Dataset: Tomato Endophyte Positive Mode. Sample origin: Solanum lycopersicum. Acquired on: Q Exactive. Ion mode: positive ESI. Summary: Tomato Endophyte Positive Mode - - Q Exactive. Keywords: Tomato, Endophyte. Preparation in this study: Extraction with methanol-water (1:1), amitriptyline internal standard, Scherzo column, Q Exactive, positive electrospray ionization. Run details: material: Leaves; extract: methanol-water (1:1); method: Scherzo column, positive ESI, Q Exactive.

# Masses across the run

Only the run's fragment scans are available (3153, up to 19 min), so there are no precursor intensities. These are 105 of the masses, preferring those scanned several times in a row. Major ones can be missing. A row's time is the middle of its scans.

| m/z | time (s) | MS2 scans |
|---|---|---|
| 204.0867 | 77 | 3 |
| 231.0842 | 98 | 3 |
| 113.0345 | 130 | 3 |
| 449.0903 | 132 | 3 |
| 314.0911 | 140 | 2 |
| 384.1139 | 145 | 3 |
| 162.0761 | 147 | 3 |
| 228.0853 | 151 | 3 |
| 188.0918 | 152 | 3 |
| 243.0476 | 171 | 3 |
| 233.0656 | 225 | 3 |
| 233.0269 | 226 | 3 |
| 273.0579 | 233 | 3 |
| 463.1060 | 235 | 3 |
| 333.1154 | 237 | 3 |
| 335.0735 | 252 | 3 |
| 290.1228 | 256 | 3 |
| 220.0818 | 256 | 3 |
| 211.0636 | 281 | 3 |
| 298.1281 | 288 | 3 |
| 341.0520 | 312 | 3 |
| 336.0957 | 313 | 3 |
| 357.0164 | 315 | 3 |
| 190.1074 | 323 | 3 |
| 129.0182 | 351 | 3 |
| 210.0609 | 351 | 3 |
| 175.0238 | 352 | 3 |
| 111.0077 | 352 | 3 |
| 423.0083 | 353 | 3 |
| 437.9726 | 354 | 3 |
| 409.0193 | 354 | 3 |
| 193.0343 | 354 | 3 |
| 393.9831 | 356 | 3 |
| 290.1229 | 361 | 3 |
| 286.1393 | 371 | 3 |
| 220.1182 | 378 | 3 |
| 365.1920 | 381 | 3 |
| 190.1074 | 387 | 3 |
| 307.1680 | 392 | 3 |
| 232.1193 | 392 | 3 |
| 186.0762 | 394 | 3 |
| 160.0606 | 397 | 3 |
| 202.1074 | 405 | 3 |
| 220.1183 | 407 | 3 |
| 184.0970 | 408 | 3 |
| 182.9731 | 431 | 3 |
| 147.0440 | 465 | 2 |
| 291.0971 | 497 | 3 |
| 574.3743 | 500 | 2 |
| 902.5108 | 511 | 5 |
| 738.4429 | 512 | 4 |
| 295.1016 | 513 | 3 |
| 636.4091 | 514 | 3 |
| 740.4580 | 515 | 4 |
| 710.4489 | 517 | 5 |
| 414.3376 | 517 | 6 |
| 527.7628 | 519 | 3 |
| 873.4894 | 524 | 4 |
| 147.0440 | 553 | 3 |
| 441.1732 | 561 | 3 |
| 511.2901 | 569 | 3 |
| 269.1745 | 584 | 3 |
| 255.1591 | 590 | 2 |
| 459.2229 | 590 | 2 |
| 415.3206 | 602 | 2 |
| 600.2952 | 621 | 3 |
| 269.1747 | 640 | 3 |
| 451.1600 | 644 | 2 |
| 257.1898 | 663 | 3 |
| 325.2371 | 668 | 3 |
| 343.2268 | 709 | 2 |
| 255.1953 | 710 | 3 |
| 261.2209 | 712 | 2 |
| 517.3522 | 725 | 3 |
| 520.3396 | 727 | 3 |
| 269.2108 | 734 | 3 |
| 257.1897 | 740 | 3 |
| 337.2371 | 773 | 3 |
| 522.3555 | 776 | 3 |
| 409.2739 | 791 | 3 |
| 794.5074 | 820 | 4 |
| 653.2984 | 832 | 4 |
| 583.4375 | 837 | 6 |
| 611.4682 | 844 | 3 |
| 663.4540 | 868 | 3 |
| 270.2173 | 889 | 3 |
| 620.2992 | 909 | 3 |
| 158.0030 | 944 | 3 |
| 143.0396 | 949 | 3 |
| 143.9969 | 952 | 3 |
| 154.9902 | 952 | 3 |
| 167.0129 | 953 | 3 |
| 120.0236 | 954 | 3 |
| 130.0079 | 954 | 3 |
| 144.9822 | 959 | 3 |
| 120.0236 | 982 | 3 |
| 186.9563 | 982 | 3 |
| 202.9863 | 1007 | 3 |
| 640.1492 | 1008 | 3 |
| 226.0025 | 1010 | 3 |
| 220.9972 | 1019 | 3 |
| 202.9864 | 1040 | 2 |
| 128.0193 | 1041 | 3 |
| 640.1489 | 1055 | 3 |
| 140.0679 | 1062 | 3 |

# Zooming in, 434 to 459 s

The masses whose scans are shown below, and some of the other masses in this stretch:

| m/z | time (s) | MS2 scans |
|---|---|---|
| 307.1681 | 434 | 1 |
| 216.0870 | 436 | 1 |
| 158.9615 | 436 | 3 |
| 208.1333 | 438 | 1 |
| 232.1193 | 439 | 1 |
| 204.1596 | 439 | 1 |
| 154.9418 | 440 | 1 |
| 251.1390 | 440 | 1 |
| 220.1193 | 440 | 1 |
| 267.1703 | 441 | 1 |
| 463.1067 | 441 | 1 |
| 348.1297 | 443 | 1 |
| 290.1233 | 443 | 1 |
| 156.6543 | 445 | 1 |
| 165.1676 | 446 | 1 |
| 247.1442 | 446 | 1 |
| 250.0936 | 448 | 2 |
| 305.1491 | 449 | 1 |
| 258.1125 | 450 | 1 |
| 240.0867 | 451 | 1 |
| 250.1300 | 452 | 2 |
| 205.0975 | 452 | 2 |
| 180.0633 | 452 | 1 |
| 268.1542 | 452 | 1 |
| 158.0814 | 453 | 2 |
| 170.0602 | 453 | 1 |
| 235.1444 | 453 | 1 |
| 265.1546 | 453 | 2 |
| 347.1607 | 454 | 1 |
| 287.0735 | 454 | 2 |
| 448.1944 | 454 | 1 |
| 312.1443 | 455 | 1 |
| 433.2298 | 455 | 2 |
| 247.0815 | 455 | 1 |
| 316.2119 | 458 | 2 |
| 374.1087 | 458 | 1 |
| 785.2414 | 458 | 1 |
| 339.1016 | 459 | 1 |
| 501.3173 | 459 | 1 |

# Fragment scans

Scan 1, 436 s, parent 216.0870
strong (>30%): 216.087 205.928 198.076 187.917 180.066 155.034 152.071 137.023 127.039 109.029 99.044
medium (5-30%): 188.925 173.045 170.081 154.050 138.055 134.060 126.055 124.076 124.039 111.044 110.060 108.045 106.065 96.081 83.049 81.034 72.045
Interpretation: The ion is C9H14NO5+.
Peak assignments: 72.045: C3H6NO+; 81.034: C5H5O+; 83.049: C5H7O+; 96.081: C6H10N+; 99.044: C5H7O2+; 106.065: C7H8N+; 108.045: C6H6NO+; 109.029: C6H5O2+; 110.060: C6H8NO+; 111.044: C6H7O2+; 124.039: C6H6NO2+ (C3H8O3 lost); 124.076: C7H10NO+ (C2H4O4 lost); 126.055: C6H8NO2+ (C3H6O3 lost); 127.039: C6H7O3+ (C3H7NO2 lost); 134.060: C8H8NO+; 137.023: C7H5O3+; 138.055: C7H8NO2+ (C2H6O3 lost); 152.071: C8H10NO2+ (CH2O2 + H2O lost); 154.050: C7H8NO3+ (C2H6O2 lost); 155.034: C7H7O4+ (C2H7NO lost); 170.081: C8H12NO3+ (CH2O2 lost); 173.045: C7H9O5+ (C2H5N lost); 180.066: C9H10NO3+ (2 H2O lost); 198.076: C9H12NO4+ (H2O lost); 216.087: C9H14NO5+ (precursor)

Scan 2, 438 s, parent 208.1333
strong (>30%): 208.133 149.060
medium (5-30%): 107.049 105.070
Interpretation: The ion is C12H18NO2+.
Structure candidates, most likely first: C[N+](C)(C)Cc1ccc(CC(=O)O)cc1 as [M]+ (in silico): 10%; Phenylalanine betaine, C[N+](C)(C)C(Cc1ccccc1)C(=O)[O-] as [M]+: 5%; not listed: 85%
Peak assignments: 105.070: C8H9+; 107.049: C7H7O+; 149.060: C9H9O2+ (C3H9N lost); 208.133: C12H18NO2+ (precursor)

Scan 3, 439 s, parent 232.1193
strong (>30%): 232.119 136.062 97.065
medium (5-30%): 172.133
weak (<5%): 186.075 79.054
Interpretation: Best ion formula, uncertain: C11H14N5O+.
Peak assignments: 79.054: C6H7+; 97.065: C6H9O+; 136.062: C5H6N5+ (C6H8O lost); 232.119: C11H14N5O+ (precursor)

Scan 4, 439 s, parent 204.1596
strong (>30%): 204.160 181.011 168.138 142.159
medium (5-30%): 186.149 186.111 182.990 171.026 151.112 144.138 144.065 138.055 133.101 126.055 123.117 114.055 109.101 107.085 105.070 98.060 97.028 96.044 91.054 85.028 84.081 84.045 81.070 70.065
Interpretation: Ion C10H22NO3+, likely [M+H]+ of C10H21NO3; structure open.
Structure candidates for C10H21NO3 [M+H]+, most likely first: NCCCCCCCC(O)CC(=O)O (in silico): 17%; 3-(aminomethyl)-8-hydroxy-5-methyloctanoic acid, CC(CCCO)CC(CN)CC(=O)O: 4%; not listed: 79%
Peak assignments: 70.065: C4H8N+; 81.070: C6H9+; 84.045: C4H6NO+; 84.081: C5H10N+; 85.028: C4H5O2+; 91.054: C7H7+; 96.044: C5H6NO+; 97.028: C5H5O2+; 98.060: C5H8NO+; 105.070: C8H9+; 107.085: C8H11+; 109.101: C8H13+; 123.117: C9H15+; 133.101: C10H13+; 142.159: C9H20N+ (CH2O3 lost); 144.138: C8H18NO+ (C2H4O2 lost); 151.112: C10H15O+ (2 H2O + NH3 lost); 168.138: C10H18NO+ (2 H2O lost); 186.149: C10H20NO2+ (H2O lost); 204.160: C10H22NO3+ (precursor)

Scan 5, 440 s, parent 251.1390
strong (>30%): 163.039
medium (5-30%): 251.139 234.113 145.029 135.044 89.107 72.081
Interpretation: Neutral formula C13H18N2O3 ([M+H]+); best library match Caffeoyl putrescin, SMILES NCCCCNC(=O)C=Cc1ccc(O)c(O)c1.
Peak assignments: 72.081: C4H10N+ (*CCCCN); 89.107: C4H13N2+ (*NCCCCN); 135.044: C8H7O2+ (*C=Cc1ccc(O)c(O)c1); 163.039: C9H7O3+ caffeoyl acylium; 234.113: C13H16NO3+ (NH3 lost); 251.139: C13H19N2O3+ (precursor)

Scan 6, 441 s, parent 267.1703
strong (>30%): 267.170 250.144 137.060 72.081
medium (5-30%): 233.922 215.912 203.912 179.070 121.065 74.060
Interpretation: Likely COc1cc(CCC(=O)NCCCCN)ccc1O (C14H22N2O3, [M+H]+).
Structure candidates for C14H22N2O3 [M+H]+, most likely first: COc1cc(CCC(=O)NCCCCN)ccc1O: 76%; not listed: 24%
Peak assignments: 72.081: C4H10N+ (*CCCCN); 74.060: C3H8NO+; 121.065: C8H9O+; 137.060: C8H9O2+ (*Cc1ccc(O)c(OC)c1); 179.070: C10H11O3+ (*C(=O)CCc1ccc(O)c(OC)c1); 250.144: C14H20NO3+ (NH3 lost); 267.170: C14H23N2O3+ (precursor)

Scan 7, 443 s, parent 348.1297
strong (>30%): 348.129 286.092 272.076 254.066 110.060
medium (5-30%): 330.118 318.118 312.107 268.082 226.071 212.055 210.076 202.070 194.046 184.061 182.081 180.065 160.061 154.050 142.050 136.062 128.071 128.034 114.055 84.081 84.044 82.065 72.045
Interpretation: Best ion formula, uncertain: C14H22NO9+.
Peak assignments: 72.045: C3H6NO+; 82.065: C5H8N+; 84.044: C4H6NO+; 84.081: C5H10N+; 110.060: C6H8NO+; 114.055: C5H8NO2+; 128.034: C5H6NO3+; 128.071: C6H10NO2+; 142.050: C6H8NO3+; 154.050: C7H8NO3+; 160.061: C6H10NO4+; 180.065: C9H10NO3+; 182.081: C9H12NO3+; 184.061: C8H10NO4+; 202.070: C8H12NO5+; 210.076: C10H12NO4+; 212.055: C9H10NO5+; 226.071: C10H12NO5+; 254.066: C11H12NO6+; 268.082: C12H14NO6+; 272.076: C11H14NO7+ (C3H8O2 lost); 286.092: C12H16NO7+ (C2H6O2 lost); 312.107: C14H18NO7+ (2 H2O lost); 318.118: C13H20NO8+ (CH2O lost); 330.118: C14H20NO8+ (H2O lost); 348.129: C14H22NO9+ (precursor)

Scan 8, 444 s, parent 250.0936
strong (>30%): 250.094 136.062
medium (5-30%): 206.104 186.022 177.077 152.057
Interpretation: Best ion formula, uncertain: C10H12N5O3+.
Structure candidates for C10H11N5O3 [M+H]+, most likely first: Nc1ncnc2c1ncn2C1OC(CO)C2OC21: 8%; 3-(6-aminopurin-9-yl)-2-oxabicyclo[3.1.0]hexane-5,6-diol, Nc1ncnc2c1ncn2C1CC2(O)C(O)C2O1: 5%; 4-(6-aminopurin-9-yl)cyclopent-4-ene-1,2,3-triol, Nc1ncnc2c1ncn2C1=CC(O)C(O)C1O: 4%; not listed: 83%
Peak assignments: 136.062: C5H6N5+; 152.057: C5H6N5O+ (C5H6O2 lost); 177.077: C8H9N4O+ (C2H3NO2 lost); 206.104: C9H12N5O+ (CO2 lost); 250.094: C10H12N5O3+ (precursor)

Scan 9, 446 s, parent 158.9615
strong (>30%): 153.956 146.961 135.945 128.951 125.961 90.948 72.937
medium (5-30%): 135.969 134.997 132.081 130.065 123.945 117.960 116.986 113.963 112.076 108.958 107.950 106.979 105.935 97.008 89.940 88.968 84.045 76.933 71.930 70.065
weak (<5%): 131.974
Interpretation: Likely salt cluster ion.

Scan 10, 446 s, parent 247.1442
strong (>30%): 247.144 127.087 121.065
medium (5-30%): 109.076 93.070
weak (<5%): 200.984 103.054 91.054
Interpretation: The ion is C14H19N2O2+.
Peak assignments: 91.054: C7H7+; 93.070: C7H9+; 103.054: C8H7+; 109.076: C6H9N2+; 121.065: C8H9O+; 127.087: C6H11N2O+; 247.144: C14H19N2O2+ (precursor)

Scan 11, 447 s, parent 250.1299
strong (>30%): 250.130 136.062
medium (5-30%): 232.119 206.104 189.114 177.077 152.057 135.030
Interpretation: Ion C11H16N5O2+, likely [M+H]+ of C11H15N5O2; structure open.
Peak assignments: 135.030: C5H3N4O+; 136.062: C5H6N5+; 152.057: C5H6N5O+ (C6H10O lost); 177.077: C8H9N4O+ (C3H7NO lost); 189.114: C10H13N4+ (CH3NO2 lost); 206.104: C9H12N5O+ (C2H4O lost); 232.119: C11H14N5O+ (H2O lost); 250.130: C11H16N5O2+ (precursor)

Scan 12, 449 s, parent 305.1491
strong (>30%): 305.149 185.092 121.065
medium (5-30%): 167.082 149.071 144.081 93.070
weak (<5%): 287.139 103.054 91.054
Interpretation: Best ion formula, uncertain: C16H21N2O4+.
Peak assignments: 91.054: C7H7+; 93.070: C7H9+; 103.054: C8H7+; 121.065: C8H9O+; 144.081: C10H10N+; 149.071: C8H9N2O+; 167.082: C8H11N2O2+; 185.092: C8H13N2O3+; 287.139: C16H19N2O3+ (H2O lost); 305.149: C16H21N2O4+ (precursor)

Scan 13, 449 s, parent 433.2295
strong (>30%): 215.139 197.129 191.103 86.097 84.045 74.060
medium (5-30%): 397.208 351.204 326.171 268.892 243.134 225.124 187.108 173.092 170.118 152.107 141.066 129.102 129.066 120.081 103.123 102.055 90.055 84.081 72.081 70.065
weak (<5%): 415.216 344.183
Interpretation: Ion C18H33N4O8+, likely [M+H]+ of C18H32N4O8; structure open.
Peak assignments: 70.065: C4H8N+; 72.081: C4H10N+; 74.060: C3H8NO+; 84.045: C4H6NO+; 84.081: C5H10N+; 86.097: C5H12N+; 90.055: C3H8NO2+; 102.055: C4H8NO2+; 103.123: C5H15N2+; 120.081: C8H10N+; 129.066: C5H9N2O2+; 129.102: C6H13N2O+; 141.066: C6H9N2O2+; 152.107: C9H14NO+; 170.118: C9H16NO2+; 173.092: C7H13N2O3+; 187.108: C8H15N2O3+; 191.103: C7H15N2O4+; 197.129: C10H17N2O2+; 215.139: C10H19N2O3+; 225.124: C11H17N2O3+; 243.134: C11H19N2O4+; 326.171: C15H24N3O5+; 344.183: C15H26N3O6+ (C3H7NO2 lost); 351.204: C17H27N4O4+; 397.208: C18H29N4O6+ (2 H2O lost)

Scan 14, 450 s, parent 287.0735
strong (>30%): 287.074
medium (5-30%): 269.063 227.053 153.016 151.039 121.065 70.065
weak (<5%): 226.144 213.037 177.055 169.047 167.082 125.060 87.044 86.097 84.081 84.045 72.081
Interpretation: Mass differences fit H2O to 269.063, C2H4O2 to 227.053. Tentative formulas, best first: C8H11N6O6+, score 0.67. If right, neutral C8H10N6O6, [M+H]+. If C8H11N6O6+: fragments: 269.063 C8H9N6O5+, 227.053 C6H7N6O4+, 87.044 C4H7O2+, 84.081 C5H10N+, 84.045 C4H6NO+, 70.065 C4H8N+. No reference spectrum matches.

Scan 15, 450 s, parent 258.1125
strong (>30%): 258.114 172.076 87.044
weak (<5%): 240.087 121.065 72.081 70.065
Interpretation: The ion is C15H16NO3+.
Peak assignments: 70.065: C4H8N+; 72.081: C4H10N+; 87.044: C4H7O2+; 121.065: C8H9O+; 172.076: C11H10NO+ (C4H6O2 lost); 258.114: C15H16NO3+ (precursor)

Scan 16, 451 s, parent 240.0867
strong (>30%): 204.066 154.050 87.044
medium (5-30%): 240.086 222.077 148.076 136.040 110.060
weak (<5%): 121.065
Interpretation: Ion C11H14NO5+, likely [M+H]+ of C11H13NO5; structure open.
Structure candidates for C11H13NO5 [M+H]+, most likely first: O=C(O)CCCNc1cc(C(=O)O)ccc1O (in silico): 13%; Nc1ccc(C(=O)O)cc1OCCCC(=O)O (in silico): 4%; not listed: 83%
Peak assignments: 87.044: C4H7O2+; 110.060: C6H8NO+; 121.065: C8H9O+; 136.040: C7H6NO2+; 148.076: C9H10NO+ (C2H4O4 lost); 154.050: C7H8NO3+ (C4H6O2 lost); 204.066: C11H10NO3+ (2 H2O lost); 222.077: C11H12NO4+ (H2O lost); 240.086: C11H14NO5+ (precursor)

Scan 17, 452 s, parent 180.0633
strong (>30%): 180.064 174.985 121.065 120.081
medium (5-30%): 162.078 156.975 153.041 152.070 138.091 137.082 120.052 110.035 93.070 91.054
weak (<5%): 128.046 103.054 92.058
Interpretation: The ion is C7H11NNaO3+. Another ion of the same compound would help confirm this.

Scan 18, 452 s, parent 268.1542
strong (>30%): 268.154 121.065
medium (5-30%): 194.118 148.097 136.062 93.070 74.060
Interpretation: Ion C14H22NO4+, likely [M+H]+ of C14H21NO4; structure open.
Peak assignments: 74.060: C3H8NO+; 93.070: C7H9+; 121.065: C8H9O+; 148.097: C6H14NO3+; 194.118: C11H16NO2+ (C3H6O2 lost); 268.154: C14H22NO4+ (precursor)

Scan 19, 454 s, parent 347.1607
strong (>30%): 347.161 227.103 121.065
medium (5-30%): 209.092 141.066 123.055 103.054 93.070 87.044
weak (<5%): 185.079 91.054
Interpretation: By mass alone: 141.066 C6H9N2O2+, 123.055 C6H7N2O+, 121.065 C8H9O+, 103.054 C8H7+, 93.070 C7H9+, 91.054 C7H7+, 87.044 C4H7O2+. Tentative formulas, best first: C18H23N2O5+, score 0.42. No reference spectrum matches.

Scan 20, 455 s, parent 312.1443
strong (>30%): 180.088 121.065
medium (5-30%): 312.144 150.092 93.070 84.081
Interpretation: Best ion formula, uncertain: C15H22NO6+.
Peak assignments: 84.081: C5H10N+; 93.070: C7H9+; 121.065: C8H9O+; 150.092: C9H12NO+; 312.144: C15H22NO6+ (precursor)

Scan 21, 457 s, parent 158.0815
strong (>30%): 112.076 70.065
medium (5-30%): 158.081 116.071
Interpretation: Likely N-acetylproline, CC(=O)N1CCCC1C(=O)O (C7H11NO3, [M+H]+). Likely class: Carboxylic acids and derivatives.
Structure candidates for C7H11NO3 [M+H]+, most likely first: N-acetylproline, CC(=O)N1CCCC1C(=O)O: 78%; 2-acetamidopent-4-enoic acid, C=CCC(NC(C)=O)C(=O)O: 3%; not listed: 19%
Peak assignments: 70.065: C4H8N+ pyrrolinium (proline/pyrrolidine immonium); 112.076: C6H10NO+ (CH2O2 lost); 116.071: C5H10NO2+ (C2H2O lost); 158.081: C7H12NO3+ (precursor)

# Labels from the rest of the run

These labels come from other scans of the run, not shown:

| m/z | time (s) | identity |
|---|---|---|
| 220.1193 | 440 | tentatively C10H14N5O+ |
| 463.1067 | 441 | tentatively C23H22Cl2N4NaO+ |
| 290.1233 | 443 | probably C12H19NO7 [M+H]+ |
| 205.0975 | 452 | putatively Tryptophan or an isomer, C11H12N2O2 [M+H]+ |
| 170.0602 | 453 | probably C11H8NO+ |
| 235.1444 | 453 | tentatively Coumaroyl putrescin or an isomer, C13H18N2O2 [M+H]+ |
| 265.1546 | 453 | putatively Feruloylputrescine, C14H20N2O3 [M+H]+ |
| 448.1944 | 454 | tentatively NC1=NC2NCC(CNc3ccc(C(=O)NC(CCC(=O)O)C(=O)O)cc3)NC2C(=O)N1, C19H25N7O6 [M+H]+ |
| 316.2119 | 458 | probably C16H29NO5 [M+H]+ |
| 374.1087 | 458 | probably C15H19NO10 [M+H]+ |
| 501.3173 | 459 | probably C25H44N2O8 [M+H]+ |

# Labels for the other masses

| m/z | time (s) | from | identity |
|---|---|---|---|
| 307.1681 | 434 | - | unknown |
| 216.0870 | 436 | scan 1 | C9H14NO5+ |
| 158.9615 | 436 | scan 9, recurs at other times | probably a salt cluster ion (perhaps background, or a peak's tail) |
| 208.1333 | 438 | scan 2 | C12H18NO2+ |
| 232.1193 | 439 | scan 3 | tentatively C11H14N5O+ |
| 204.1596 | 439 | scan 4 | probably C10H21NO3 [M+H]+ |
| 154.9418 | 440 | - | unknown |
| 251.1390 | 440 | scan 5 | putatively Caffeoyl putrescin, C13H18N2O3 [M+H]+ |
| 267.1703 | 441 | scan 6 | likely COc1cc(CCC(=O)NCCCCN)ccc1O, C14H22N2O3 [M+H]+ |
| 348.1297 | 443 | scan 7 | tentatively C14H22NO9+ |
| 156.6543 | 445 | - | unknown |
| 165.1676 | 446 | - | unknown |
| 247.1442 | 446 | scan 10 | C14H19N2O2+ |
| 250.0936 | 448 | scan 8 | tentatively C10H12N5O3+ |
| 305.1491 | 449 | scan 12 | tentatively C16H21N2O4+ |
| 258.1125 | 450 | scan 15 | C15H16NO3+ |
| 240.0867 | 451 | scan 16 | probably C11H13NO5 [M+H]+ |
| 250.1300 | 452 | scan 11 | probably C11H15N5O2 [M+H]+ |
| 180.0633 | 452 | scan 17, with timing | probably [M+Na]+ of the molecule that gives 158.0814 (likely N-acetylproline) |
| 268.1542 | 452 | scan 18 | probably C14H21NO4 [M+H]+ |
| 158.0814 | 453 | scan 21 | likely N-acetylproline, C7H11NO3 [M+H]+ |
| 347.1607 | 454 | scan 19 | unknown |
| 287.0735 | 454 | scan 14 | unknown |
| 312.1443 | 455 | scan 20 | tentatively C15H22NO6+ |
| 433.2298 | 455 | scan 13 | probably C18H32N4O8 [M+H]+ |
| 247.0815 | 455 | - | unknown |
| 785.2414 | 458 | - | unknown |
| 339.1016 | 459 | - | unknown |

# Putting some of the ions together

- At 453 s, 2 masses probably come from one molecule, likely N-acetylproline (C7H11NO3): 158.0814 [M+H]+ and 180.0633 [M+Na]+.